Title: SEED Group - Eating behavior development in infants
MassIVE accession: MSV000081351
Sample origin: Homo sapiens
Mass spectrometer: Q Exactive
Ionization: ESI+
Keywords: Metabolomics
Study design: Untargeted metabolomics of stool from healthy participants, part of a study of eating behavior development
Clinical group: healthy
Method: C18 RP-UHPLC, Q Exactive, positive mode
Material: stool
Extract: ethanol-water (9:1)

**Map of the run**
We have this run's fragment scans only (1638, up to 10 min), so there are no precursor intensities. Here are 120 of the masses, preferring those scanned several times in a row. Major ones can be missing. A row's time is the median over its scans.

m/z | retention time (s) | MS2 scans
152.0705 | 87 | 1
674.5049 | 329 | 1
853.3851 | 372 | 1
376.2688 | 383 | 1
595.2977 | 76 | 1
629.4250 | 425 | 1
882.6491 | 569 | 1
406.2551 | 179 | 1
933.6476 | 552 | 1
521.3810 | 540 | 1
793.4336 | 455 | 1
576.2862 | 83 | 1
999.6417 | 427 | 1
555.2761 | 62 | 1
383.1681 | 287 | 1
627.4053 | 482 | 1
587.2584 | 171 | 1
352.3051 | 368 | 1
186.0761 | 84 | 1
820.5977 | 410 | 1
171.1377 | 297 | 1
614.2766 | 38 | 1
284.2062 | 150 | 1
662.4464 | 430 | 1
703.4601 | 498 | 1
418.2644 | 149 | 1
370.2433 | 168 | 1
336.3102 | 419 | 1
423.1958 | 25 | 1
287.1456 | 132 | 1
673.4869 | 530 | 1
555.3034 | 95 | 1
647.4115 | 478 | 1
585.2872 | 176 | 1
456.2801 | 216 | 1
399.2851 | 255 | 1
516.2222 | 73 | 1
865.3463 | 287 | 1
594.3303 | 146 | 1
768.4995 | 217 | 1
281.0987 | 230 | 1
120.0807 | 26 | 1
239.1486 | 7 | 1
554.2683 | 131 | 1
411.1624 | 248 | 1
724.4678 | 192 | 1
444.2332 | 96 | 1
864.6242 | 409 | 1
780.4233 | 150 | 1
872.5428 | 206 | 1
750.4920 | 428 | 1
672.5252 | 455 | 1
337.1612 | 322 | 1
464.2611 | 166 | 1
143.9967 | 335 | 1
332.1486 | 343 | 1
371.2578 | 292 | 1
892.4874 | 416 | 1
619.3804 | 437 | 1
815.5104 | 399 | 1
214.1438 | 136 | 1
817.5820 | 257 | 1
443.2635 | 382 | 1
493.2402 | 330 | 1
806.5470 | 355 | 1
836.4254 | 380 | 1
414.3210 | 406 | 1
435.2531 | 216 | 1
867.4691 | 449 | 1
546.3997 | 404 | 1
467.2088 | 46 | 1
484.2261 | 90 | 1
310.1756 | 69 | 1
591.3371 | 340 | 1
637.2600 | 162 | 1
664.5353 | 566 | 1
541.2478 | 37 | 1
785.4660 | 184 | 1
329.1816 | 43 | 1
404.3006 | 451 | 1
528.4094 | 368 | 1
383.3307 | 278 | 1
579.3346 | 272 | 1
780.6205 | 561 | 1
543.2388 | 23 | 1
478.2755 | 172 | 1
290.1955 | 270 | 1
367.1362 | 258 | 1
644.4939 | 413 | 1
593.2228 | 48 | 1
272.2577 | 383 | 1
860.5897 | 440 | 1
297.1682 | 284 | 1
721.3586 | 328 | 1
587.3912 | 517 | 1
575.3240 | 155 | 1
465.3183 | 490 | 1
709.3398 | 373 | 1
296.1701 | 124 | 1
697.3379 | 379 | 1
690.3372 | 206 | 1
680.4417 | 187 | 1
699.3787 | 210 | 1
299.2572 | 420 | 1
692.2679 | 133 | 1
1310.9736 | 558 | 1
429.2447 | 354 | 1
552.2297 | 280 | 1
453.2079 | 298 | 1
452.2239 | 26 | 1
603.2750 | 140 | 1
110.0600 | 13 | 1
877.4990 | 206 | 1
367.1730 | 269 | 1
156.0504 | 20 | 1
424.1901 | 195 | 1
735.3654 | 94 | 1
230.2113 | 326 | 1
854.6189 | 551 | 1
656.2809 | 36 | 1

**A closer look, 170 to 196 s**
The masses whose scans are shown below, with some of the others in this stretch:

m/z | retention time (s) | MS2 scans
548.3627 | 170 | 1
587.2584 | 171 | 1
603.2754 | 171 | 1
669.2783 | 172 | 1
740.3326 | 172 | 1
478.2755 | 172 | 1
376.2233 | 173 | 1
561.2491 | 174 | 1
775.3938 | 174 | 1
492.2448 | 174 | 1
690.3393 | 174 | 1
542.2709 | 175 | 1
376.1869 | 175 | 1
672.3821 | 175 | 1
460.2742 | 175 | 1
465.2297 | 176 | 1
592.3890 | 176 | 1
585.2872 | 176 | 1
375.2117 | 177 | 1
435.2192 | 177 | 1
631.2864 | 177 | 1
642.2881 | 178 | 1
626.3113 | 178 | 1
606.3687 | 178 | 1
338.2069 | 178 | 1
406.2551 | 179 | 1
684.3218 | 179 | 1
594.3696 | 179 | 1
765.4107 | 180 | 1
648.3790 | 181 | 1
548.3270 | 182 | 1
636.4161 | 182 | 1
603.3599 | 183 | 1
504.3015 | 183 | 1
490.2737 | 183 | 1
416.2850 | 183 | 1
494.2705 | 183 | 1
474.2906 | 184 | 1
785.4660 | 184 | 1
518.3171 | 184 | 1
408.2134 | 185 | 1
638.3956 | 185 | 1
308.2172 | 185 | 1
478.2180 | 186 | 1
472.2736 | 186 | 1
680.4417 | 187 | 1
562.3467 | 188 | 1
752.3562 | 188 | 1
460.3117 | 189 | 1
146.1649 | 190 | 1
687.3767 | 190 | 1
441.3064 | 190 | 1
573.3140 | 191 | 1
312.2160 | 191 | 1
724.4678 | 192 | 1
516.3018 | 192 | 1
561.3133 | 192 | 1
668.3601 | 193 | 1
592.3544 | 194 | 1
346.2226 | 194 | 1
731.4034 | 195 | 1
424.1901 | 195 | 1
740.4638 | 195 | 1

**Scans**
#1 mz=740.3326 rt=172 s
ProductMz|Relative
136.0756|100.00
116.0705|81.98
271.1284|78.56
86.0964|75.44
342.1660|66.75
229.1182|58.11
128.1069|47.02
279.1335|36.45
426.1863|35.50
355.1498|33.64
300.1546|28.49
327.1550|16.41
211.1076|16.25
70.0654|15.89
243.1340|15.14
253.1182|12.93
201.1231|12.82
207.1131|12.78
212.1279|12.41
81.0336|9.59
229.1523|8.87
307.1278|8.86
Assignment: Candidate ion formulas, none certain: C45H46N3O7+ 0.15. By mass alone: 136.0756 C8H10NO+, 128.1069 C7H14NO+, 116.0705 C5H10NO2+, 86.0964 C5H12N+, 81.0336 C5H5O+, 70.0654 C4H8N+.

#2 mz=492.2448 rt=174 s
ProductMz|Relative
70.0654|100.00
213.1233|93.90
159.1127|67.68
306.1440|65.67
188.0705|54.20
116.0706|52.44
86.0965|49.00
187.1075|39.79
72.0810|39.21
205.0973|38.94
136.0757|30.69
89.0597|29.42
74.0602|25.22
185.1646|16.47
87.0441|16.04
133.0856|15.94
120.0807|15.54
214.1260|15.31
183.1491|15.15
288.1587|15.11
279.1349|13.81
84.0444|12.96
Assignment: C23H34N5O7+; most likely C23H33N5O7 as [M+H]+. No structure assigned.
Assigned peaks:
306.1440 = C15H20N3O4+
288.1587 = C17H22NO3+
213.1233 = C10H17N2O3+
205.0973 = C11H13N2O2+
188.0705 = C11H10NO2+
187.1075 = C8H15N2O3+
185.1646 = C10H21N2O+
183.1491 = C10H19N2O+
159.1127 = C7H15N2O2+
136.0757 = C8H10NO+
120.0807 = C8H10N+
116.0706 = C5H10NO2+
89.0597 = C4H9O2+
87.0441 = C4H7O2+
86.0965 = C5H12N+
84.0444 = C4H6NO+
74.0602 = C3H8NO+
72.0810 = C4H10N+
70.0654 = C4H8N+
Ranked candidates for C23H33N5O7 [M+H]+:
CC(C)C(NC(=O)C(N)CO)C(=O)NC(C(=O)NC(Cc1c[nH]c2ccccc12)C(=O)O)C(C)O (in silico): 20%
not listed: 80%

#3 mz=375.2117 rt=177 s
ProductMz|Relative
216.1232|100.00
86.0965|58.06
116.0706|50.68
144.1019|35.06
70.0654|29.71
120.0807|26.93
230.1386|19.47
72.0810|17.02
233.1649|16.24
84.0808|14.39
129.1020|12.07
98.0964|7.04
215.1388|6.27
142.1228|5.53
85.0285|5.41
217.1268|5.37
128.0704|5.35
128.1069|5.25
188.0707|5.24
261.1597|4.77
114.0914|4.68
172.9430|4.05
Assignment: C17H31N2O7+; most likely C17H30N2O7 as [M+H]+. No structure assigned.
Assigned peaks:
261.1597 = C15H21N2O2+
233.1649 = C14H21N2O+
230.1386 = C11H20NO4+
216.1232 = C10H18NO4+
215.1388 = C10H19N2O3+
188.0707 = C11H10NO2+
144.1019 = C7H14NO2+
142.1228 = C8H16NO+
129.1020 = C6H13N2O+
128.1069 = C7H14NO+
128.0704 = C6H10NO2+
120.0807 = C8H10N+
116.0706 = C5H10NO2+
114.0914 = C6H12NO+
98.0964 = C6H12N+
86.0965 = C5H12N+
85.0285 = C4H5O2+
84.0808 = C5H10N+
72.0810 = C4H10N+
70.0654 = C4H8N+

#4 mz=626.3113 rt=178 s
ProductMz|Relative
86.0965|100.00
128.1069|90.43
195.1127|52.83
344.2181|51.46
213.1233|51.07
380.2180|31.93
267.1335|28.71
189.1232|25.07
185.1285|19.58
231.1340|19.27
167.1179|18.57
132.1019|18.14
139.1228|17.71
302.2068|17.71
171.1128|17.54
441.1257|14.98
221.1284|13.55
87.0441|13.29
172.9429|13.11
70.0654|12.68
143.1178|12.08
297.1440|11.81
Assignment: Candidate ion formulas, none certain: C30H48N3O9S+ 0.11. Precursor loses C12H20O10 to 302.2068. By mass alone: 171.1128 C8H15N2O2+, 167.1179 C9H15N2O+, 143.1178 C7H15N2O+, 139.1228 C8H15N2+, 132.1019 C6H14NO2+, 128.1069 C7H14NO+, 87.0441 C4H7O2+, 86.0965 C5H12N+, 70.0654 C4H8N+.

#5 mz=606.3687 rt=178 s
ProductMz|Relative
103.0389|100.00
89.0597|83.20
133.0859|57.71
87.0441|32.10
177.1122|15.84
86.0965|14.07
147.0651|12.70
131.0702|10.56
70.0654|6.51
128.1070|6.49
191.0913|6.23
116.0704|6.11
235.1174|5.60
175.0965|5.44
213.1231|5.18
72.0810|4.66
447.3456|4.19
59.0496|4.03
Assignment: C26H56NO14+; most likely C26H52O14 as [M+NH4]+. No structure assigned.
Assigned peaks:
235.1174 = C10H19O6+
191.0913 = C8H15O5+
177.1122 = C8H17O4+
175.0965 = C8H15O4+
147.0651 = C6H11O4+
131.0702 = C6H11O3+
103.0389 = C4H7O3+
89.0597 = C4H9O2+
87.0441 = C4H7O2+
59.0496 = C3H7O+
Ranked candidates for C26H52O14 [M+NH4]+:
CCOC(=O)COCCOCCOCCOCCOCCOCCOCCOCCOCCOCCOCCO (in silico): 11%
COC(=O)CCOCCOCCOCCOCCOCCOCCOCCOCCOCCOCCOCCO: 6%
not listed: 83%

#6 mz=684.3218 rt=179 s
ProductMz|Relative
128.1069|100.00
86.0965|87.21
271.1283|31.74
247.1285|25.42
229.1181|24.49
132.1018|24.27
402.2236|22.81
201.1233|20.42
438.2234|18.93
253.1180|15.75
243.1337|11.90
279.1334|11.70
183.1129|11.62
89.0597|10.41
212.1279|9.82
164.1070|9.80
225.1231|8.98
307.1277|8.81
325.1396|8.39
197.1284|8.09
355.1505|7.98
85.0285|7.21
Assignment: By mass alone: 164.1070 C10H14NO+, 132.1018 C6H14NO2+, 128.1069 C7H14NO+, 89.0597 C4H9O2+, 86.0965 C5H12N+, 85.0285 C4H5O2+.

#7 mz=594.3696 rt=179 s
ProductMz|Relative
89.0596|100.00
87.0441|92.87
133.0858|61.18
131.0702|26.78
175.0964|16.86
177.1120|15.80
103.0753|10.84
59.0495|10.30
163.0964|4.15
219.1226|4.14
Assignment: C25H56NO14+; most likely C25H52O14 as [M+NH4]+. No structure assigned.
Assigned peaks:
219.1226 = C10H19O5+
177.1120 = C8H17O4+
175.0964 = C8H15O4+
163.0964 = C7H15O4+
131.0702 = C6H11O3+
103.0753 = C5H11O2+
89.0596 = C4H9O2+
87.0441 = C4H7O2+
59.0495 = C3H7O+

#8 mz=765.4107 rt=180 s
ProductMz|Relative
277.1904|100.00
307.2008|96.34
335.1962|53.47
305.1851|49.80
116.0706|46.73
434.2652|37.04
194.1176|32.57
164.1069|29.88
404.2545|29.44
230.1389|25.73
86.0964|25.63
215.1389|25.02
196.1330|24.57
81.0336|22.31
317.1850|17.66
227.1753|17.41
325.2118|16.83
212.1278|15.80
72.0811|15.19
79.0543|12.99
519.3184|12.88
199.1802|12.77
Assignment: By mass alone: 164.1069 C10H14NO+, 116.0706 C5H10NO2+, 86.0964 C5H12N+, 81.0336 C5H5O+, 79.0543 C6H7+, 72.0811 C4H10N+.

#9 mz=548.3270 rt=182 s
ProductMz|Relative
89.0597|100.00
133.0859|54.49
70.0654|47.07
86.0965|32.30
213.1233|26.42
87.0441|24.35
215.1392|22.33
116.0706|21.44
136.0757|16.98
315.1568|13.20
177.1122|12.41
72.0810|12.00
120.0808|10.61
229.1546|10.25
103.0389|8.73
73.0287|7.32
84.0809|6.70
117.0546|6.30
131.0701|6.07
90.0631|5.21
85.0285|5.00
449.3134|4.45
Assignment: Composition C23H50NO13+; not identified further.
Assigned peaks:
177.1122 = C8H17O4+
131.0701 = C6H11O3+
117.0546 = C5H9O3+
103.0389 = C4H7O3+
89.0597 = C4H9O2+
87.0441 = C4H7O2+
85.0285 = C4H5O2+
73.0287 = C3H5O2+

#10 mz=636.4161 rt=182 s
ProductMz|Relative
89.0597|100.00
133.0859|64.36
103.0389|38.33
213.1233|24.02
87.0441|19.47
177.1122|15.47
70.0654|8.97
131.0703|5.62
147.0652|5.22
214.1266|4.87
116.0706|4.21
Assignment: C28H62NO14+; most likely C28H58O14 as [M+NH4]+. No structure assigned. Likely class: Organooxygen compounds.
Assigned peaks:
177.1122 = C8H17O4+
147.0652 = C6H11O4+
131.0703 = C6H11O3+
103.0389 = C4H7O3+
89.0597 = C4H9O2+
87.0441 = C4H7O2+
Ranked candidates for C28H58O14 [M+NH4]+:
CCOCCOCCOCCOCCOCCOCCOCCOCCOCCOCCOCCOCCOCCO: 19%
OCCOCCOCCOCCOCCOCCOCCCCOCCOCCOCCOCCOCCOCCO (in silico): 13%
not listed: 68%

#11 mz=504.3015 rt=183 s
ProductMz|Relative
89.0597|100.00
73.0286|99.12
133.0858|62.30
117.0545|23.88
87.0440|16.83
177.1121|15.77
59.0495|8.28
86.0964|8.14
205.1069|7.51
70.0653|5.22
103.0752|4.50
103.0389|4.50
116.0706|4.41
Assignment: C21H46NO12+; most likely C21H42O12 as [M+NH4]+. No structure assigned. Likely class: Carboxylic acids and derivatives.
Assigned peaks:
205.1069 = C9H17O5+
177.1121 = C8H17O4+
117.0545 = C5H9O3+
103.0752 = C5H11O2+
103.0389 = C4H7O3+
89.0597 = C4H9O2+
87.0440 = C4H7O2+
73.0286 = C3H5O2+
59.0495 = C3H7O+

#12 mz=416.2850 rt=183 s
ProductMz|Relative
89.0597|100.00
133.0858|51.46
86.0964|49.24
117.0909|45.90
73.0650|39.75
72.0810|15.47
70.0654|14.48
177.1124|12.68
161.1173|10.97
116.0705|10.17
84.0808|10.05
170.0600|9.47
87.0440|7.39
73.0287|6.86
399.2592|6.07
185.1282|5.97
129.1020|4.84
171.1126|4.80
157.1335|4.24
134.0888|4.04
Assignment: Composition C18H42NO9+; not identified further. Likely class: Organooxygen compounds.
Assigned peaks:
399.2592 = C18H39O9+ loss of NH3
177.1124 = C8H17O4+
161.1173 = C8H17O3+
117.0909 = C6H13O2+
89.0597 = C4H9O2+
87.0440 = C4H7O2+
73.0650 = C4H9O+
73.0287 = C3H5O2+

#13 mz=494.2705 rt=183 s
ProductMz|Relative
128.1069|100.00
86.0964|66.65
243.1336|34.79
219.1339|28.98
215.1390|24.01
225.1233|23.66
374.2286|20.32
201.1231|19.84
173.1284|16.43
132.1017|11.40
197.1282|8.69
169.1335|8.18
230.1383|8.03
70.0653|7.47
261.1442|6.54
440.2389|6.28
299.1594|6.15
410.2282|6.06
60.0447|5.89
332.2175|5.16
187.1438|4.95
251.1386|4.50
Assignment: C21H40N3O10+; most likely C21H39N3O10 as [M+H]+. No structure assigned.
Assigned peaks:
440.2389 = C21H34N3O7+ loss of 3 H2O
410.2282 = C20H32N3O6+
374.2286 = C17H32N3O6+
332.2175 = C15H30N3O5+
299.1594 = C14H23N2O5+
261.1442 = C11H21N2O5+
251.1386 = C13H19N2O3+
243.1336 = C11H19N2O4+
230.1383 = C11H20NO4+
225.1233 = C11H17N2O3+
219.1339 = C9H19N2O4+
215.1390 = C10H19N2O3+
201.1231 = C9H17N2O3+
197.1282 = C10H17N2O2+
187.1438 = C9H19N2O2+
173.1284 = C8H17N2O2+
169.1335 = C9H17N2O+
132.1017 = C6H14NO2+
128.1069 = C7H14NO+
86.0964 = C5H12N+
70.0653 = C4H8N+
60.0447 = C2H6NO+

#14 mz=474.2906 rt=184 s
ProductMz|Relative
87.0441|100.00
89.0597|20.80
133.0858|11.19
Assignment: C20H44NO11+; most likely C20H40O11 as [M+NH4]+. No structure assigned. Likely class: Organooxygen compounds.
Assigned peaks:
89.0597 = C4H9O2+
87.0441 = C4H7O2+
Ranked candidates for C20H40O11 [M+NH4]+:
CC(=O)OCCOCCOCCOCCOCCOCCOCCOCCOCCO (in silico): 23%
not listed: 77%

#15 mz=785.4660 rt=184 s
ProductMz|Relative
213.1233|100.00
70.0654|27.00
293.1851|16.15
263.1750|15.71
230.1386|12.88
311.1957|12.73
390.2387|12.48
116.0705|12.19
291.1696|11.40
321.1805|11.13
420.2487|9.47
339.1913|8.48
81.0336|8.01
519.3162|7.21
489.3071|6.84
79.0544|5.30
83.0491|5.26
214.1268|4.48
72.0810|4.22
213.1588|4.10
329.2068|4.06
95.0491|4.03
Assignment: By mass alone: 116.0705 C5H10NO2+, 83.0491 C5H7O+, 81.0336 C5H5O+, 79.0544 C6H7+, 70.0654 C4H8N+.

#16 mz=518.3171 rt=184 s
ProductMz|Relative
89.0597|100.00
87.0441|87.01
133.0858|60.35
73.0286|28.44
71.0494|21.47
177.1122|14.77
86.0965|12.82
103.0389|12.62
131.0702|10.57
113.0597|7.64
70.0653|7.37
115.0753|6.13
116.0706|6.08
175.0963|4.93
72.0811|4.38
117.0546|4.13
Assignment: C22H48NO12+; most likely C22H44O12 as [M+NH4]+. No structure assigned.
Assigned peaks:
177.1122 = C8H17O4+
175.0963 = C8H15O4+
131.0702 = C6H11O3+
117.0546 = C5H9O3+
115.0753 = C6H11O2+
113.0597 = C6H9O2+
103.0389 = C4H7O3+
89.0597 = C4H9O2+
87.0441 = C4H7O2+
73.0286 = C3H5O2+
71.0494 = C4H7O+
Ranked candidates:
COC(=O)CCOCCOCCOCCOCCOCCOCCOCCOCCOCCO as [M+NH4]+: 10%
OCCOCCOCCOCCOCCOC=COCCOCCOCCOCCOCCO as [M+NH4]+ (in silico): 7%
NOCCOCCOCCOCCOCCOCCOCCOCCOCCOCCOCCO as [M+H]+: 3%
not listed: 80%

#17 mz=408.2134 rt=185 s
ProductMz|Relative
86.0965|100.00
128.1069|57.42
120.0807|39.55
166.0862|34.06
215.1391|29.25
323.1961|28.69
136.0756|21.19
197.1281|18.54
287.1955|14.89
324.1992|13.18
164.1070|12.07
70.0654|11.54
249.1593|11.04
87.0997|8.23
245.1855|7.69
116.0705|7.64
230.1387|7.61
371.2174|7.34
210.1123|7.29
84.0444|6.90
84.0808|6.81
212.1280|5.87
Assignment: C20H30N3O6+; most likely C20H29N3O6 as [M+H]+. No structure assigned. A better scan would help confirm this.
Assigned peaks:
323.1961 = C17H27N2O4+ loss of C3H3NO2
287.1955 = C14H27N2O4+
249.1593 = C14H21N2O2+
245.1855 = C12H25N2O3+
230.1387 = C11H20NO4+
215.1391 = C10H19N2O3+
212.1280 = C11H18NO3+
210.1123 = C11H16NO3+
197.1281 = C10H17N2O2+
166.0862 = C9H12NO2+
164.1070 = C10H14NO+
136.0756 = C8H10NO+
128.1069 = C7H14NO+
120.0807 = C8H10N+
116.0705 = C5H10NO2+
86.0965 = C5H12N+
84.0808 = C5H10N+
84.0444 = C4H6NO+
70.0654 = C4H8N+
Ranked candidates for C20H29N3O6 [M+H]+:
Glu-Leu-Phe, CC(C)CC(NC(=O)C(N)CCC(=O)O)C(=O)NC(Cc1ccccc1)C(=O)O: 26%
Glu-Ile-Phe, CCC(C)C(NC(=O)C(N)CCC(=O)O)C(=O)NC(Cc1ccccc1)C(=O)O: 20%
not listed: 54%

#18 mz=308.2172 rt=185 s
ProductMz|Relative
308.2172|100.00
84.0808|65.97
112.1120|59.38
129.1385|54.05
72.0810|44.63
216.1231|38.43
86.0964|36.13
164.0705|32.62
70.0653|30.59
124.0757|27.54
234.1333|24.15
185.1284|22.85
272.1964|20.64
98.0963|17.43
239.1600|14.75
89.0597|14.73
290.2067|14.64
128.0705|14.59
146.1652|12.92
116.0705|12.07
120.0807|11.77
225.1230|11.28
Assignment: Ion formula probably C13H30N3O5+.
Assigned peaks:
308.2172 = C13H30N3O5+ (precursor)
290.2067 = C13H28N3O4+ loss of H2O
272.1964 = C13H26N3O3+ loss of 2 H2O
239.1600 = C9H23N2O5+ loss of C4H7N
234.1333 = C10H20NO5+ loss of C3H10N2
216.1231 = C10H18NO4+
164.0705 = C9H10NO2+
146.1652 = C7H20N3+
129.1385 = C7H17N2+
128.0705 = C6H10NO2+
124.0757 = C7H10NO+
120.0807 = C8H10N+
116.0705 = C5H10NO2+
112.1120 = C7H14N+
98.0963 = C6H12N+
89.0597 = C4H9O2+
86.0964 = C5H12N+
84.0808 = C5H10N+
72.0810 = C4H10N+
70.0653 = C4H8N+

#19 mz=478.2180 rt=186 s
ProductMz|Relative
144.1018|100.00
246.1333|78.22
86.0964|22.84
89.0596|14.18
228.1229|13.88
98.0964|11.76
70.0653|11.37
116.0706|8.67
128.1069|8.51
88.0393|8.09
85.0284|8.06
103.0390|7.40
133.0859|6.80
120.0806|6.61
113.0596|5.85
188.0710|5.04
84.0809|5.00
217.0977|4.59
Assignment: Ion formula probably C23H32N3O8+.
Assigned peaks:
246.1333 = C11H20NO5+
228.1229 = C11H18NO4+
217.0977 = C12H13N2O2+
188.0710 = C11H10NO2+
144.1018 = C7H14NO2+
128.1069 = C7H14NO+
120.0806 = C8H10N+
116.0706 = C5H10NO2+
113.0596 = C6H9O2+
103.0390 = C4H7O3+
98.0964 = C6H12N+
89.0596 = C4H9O2+
88.0393 = C3H6NO2+
86.0964 = C5H12N+
85.0284 = C4H5O2+
84.0809 = C5H10N+
70.0653 = C4H8N+

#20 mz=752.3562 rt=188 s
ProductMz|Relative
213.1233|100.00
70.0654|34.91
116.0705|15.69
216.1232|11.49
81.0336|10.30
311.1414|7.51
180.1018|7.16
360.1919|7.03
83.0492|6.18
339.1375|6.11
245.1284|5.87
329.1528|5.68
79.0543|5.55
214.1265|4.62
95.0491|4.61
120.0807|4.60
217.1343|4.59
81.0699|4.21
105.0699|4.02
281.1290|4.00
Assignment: Level 4: C41H46FN7O6 | [M+H]+.
Assigned peaks:
311.1414 = C16H16FN6+
245.1284 = C14H17N2O2+
216.1232 = C10H18NO4+
213.1233 = C10H17N2O3+
180.1018 = C10H14NO2+
120.0807 = C8H10N+
116.0705 = C5H10NO2+
105.0699 = C8H9+
95.0491 = C6H7O+
83.0492 = C5H7O+
81.0699 = C6H9+
81.0336 = C5H5O+
79.0543 = C6H7+
70.0654 = C4H8N+

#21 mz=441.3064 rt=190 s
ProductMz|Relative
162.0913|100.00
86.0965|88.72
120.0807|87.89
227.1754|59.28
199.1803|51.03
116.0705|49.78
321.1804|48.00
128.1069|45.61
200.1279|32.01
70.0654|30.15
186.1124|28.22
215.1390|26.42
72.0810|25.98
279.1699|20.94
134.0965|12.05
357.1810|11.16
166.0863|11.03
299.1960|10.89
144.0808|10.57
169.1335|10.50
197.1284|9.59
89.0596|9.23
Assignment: C22H41N4O5+; most likely C22H40N4O5 as [M+H]+. No structure assigned.
Assigned peaks:
299.1960 = C15H27N2O4+
279.1699 = C15H23N2O3+
227.1754 = C12H23N2O2+
215.1390 = C10H19N2O3+
200.1279 = C10H18NO3+
199.1803 = C11H23N2O+
197.1284 = C10H17N2O2+
186.1124 = C9H16NO3+
169.1335 = C9H17N2O+
166.0863 = C9H12NO2+
162.0913 = C10H12NO+
144.0808 = C10H10N+
134.0965 = C9H12N+
128.1069 = C7H14NO+
120.0807 = C8H10N+
116.0705 = C5H10NO2+
86.0965 = C5H12N+
72.0810 = C4H10N+
70.0654 = C4H8N+

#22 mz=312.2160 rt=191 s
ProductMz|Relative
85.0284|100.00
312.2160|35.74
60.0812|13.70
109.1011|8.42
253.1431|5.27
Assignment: [M+H]+ of CAR 10:2, C17H29NO4 (rule-based lipid annotation).
Assigned peaks:
312.2160 = C17H30NO4+ (precursor)
253.1431 = C14H21O4+ loss of C3H9N
109.1011 = C8H13+
85.0284 = C4H5O2+
60.0812 = C3H10N+

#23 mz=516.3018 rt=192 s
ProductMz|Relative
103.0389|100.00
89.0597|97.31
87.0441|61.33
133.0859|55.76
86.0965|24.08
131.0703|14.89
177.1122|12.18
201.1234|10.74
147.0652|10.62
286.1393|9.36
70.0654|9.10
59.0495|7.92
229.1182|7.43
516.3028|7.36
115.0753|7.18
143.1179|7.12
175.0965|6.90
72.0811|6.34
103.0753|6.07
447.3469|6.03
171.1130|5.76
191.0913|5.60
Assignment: Composition C22H46NO12+; not identified further.
Assigned peaks:
516.3028 = C22H46NO12+ (precursor)
191.0913 = C8H15O5+
177.1122 = C8H17O4+
175.0965 = C8H15O4+
147.0652 = C6H11O4+
131.0703 = C6H11O3+
115.0753 = C6H11O2+
103.0753 = C5H11O2+
103.0389 = C4H7O3+
89.0597 = C4H9O2+
87.0441 = C4H7O2+
59.0495 = C3H7O+

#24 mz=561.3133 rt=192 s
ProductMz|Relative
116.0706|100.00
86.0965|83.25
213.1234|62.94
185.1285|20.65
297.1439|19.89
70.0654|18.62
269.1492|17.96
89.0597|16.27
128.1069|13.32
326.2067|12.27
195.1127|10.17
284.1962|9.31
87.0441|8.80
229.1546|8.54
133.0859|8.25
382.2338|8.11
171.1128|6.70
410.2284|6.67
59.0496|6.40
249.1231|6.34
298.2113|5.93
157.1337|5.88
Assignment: Candidate ion formulas, none certain: C25H45N4O10+ 0.22. By mass alone: 171.1128 C8H15N2O2+, 157.1337 C8H17N2O+, 128.1069 C7H14NO+, 116.0706 C5H10NO2+, 89.0597 C4H9O2+, 87.0441 C4H7O2+, 86.0965 C5H12N+, 70.0654 C4H8N+, 59.0496 C3H7O+.

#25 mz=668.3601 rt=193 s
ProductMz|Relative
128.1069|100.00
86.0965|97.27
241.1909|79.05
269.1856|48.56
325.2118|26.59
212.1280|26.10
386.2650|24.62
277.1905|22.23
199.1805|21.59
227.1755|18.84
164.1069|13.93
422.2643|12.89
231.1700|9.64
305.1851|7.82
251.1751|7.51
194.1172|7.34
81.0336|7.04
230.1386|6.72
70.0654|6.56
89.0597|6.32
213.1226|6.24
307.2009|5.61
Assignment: By mass alone: 164.1069 C10H14NO+, 128.1069 C7H14NO+, 89.0597 C4H9O2+, 86.0965 C5H12N+, 81.0336 C5H5O+, 70.0654 C4H8N+.

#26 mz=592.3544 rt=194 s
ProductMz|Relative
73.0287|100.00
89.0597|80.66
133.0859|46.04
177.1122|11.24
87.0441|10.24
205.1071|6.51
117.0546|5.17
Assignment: C25H54NO14+; most likely C25H50O14 as [M+NH4]+. No structure assigned. Likely class: Carboxylic acids and derivatives.
Assigned peaks:
205.1071 = C9H17O5+
177.1122 = C8H17O4+
117.0546 = C5H9O3+
89.0597 = C4H9O2+
87.0441 = C4H7O2+
73.0287 = C3H5O2+
Ranked candidates for C25H50O14 [M+NH4]+:
O=COCCOCCOCCOCCOCCOCCOCCOCCOCCOCCOCCOCCO (in silico): 19%
COC(=O)COCCOCCOCCOCCOCCOCCOCCOCCOCCOCCOCCO: 5%
O=C(O)CCOCCOCCOCCOCCOCCOCCOCCOCCOCCOCCOCCO: 4%
not listed: 72%

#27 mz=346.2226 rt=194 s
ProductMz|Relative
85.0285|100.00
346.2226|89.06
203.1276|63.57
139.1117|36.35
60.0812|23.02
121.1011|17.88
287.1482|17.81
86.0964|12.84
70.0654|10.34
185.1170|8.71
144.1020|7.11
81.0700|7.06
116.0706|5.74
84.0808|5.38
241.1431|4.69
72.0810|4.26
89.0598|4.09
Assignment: Level 3: CAR 10:1;O2 | C17H31NO6 | [M+H]+.
Assigned peaks:
346.2226 = C17H32NO6+ (precursor)
287.1482 = C14H23O6+ loss of C3H9N
241.1431 = C13H21O4+
203.1276 = C10H19O4+
185.1170 = C10H17O3+
144.1020 = C7H14NO2+
139.1117 = C9H15O+
121.1011 = C9H13+
116.0706 = C5H10NO2+
89.0598 = C4H9O2+
86.0964 = C5H12N+
85.0285 = C4H5O2+
84.0808 = C5H10N+
81.0700 = C6H9+
72.0810 = C4H10N+
70.0654 = C4H8N+
60.0812 = C3H10N+

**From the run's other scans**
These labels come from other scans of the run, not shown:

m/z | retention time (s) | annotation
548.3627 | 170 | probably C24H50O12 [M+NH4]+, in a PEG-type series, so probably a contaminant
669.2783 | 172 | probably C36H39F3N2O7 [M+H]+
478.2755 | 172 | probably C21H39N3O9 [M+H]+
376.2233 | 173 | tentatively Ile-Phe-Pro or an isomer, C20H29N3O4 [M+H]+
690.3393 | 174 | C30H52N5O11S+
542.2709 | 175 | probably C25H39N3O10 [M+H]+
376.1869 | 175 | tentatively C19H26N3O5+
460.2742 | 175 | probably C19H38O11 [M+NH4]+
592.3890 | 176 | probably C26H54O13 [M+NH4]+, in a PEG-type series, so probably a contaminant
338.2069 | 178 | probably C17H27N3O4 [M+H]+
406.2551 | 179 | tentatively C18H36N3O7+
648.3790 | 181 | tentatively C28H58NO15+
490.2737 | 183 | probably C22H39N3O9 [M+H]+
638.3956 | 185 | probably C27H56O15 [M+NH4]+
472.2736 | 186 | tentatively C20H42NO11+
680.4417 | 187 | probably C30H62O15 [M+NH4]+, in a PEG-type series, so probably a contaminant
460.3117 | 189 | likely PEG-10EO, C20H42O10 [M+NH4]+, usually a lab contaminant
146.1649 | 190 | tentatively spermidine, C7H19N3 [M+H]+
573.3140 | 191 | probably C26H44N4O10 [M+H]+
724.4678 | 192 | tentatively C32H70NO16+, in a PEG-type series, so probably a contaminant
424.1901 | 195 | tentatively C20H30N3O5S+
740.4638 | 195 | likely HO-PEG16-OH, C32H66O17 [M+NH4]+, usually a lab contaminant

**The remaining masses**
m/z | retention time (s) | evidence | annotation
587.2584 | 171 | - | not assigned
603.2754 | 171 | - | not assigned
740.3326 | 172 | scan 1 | not assigned
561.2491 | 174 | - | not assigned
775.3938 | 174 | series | probably an ethoxylated polymer, in a series with steps of C2H4O
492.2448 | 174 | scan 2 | probably C23H33N5O7 [M+H]+
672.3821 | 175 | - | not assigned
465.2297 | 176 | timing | probably [M+Na]+ of the molecule that gives 460.2742 (C19H38O11)
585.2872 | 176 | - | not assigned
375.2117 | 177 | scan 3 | probably C17H30N2O7 [M+H]+
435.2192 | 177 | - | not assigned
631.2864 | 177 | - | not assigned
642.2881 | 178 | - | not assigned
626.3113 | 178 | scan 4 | not assigned
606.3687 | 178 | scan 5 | probably C26H52O14 [M+NH4]+
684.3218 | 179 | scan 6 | not assigned
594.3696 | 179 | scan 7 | probably C25H52O14 [M+NH4]+
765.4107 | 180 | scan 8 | not assigned
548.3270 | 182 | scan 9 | C23H50NO13+
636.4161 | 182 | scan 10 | probably C28H58O14 [M+NH4]+, in a PEG-type series, so probably a contaminant
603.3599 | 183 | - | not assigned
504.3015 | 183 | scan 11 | probably C21H42O12 [M+NH4]+
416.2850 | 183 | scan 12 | C18H42NO9+
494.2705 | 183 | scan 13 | probably C21H39N3O10 [M+H]+
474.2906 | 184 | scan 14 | probably C20H40O11 [M+NH4]+
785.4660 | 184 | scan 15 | not assigned
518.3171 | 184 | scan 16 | probably C22H44O12 [M+NH4]+
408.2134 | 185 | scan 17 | probably C20H29N3O6 [M+H]+
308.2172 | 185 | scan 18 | tentatively C13H30N3O5+
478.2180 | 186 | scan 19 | tentatively C23H32N3O8+
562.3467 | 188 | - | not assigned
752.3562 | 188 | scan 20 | probably C41H46FN7O6 [M+H]+
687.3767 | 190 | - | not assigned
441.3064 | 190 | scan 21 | probably C22H40N4O5 [M+H]+
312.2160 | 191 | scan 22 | CAR 10:2, C17H29NO4 [M+H]+
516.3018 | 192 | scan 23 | C22H46NO12+
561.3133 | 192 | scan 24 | not assigned
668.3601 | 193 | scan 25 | not assigned
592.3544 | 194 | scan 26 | probably C25H50O14 [M+NH4]+
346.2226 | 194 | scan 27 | CAR 10:1;O2, C17H31NO6 [M+H]+
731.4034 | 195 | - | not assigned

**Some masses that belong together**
- At 175 s, 2 masses probably come from one molecule, C19H38O11: 460.2742 [M+NH4]+ and 465.2297 [M+Na]+.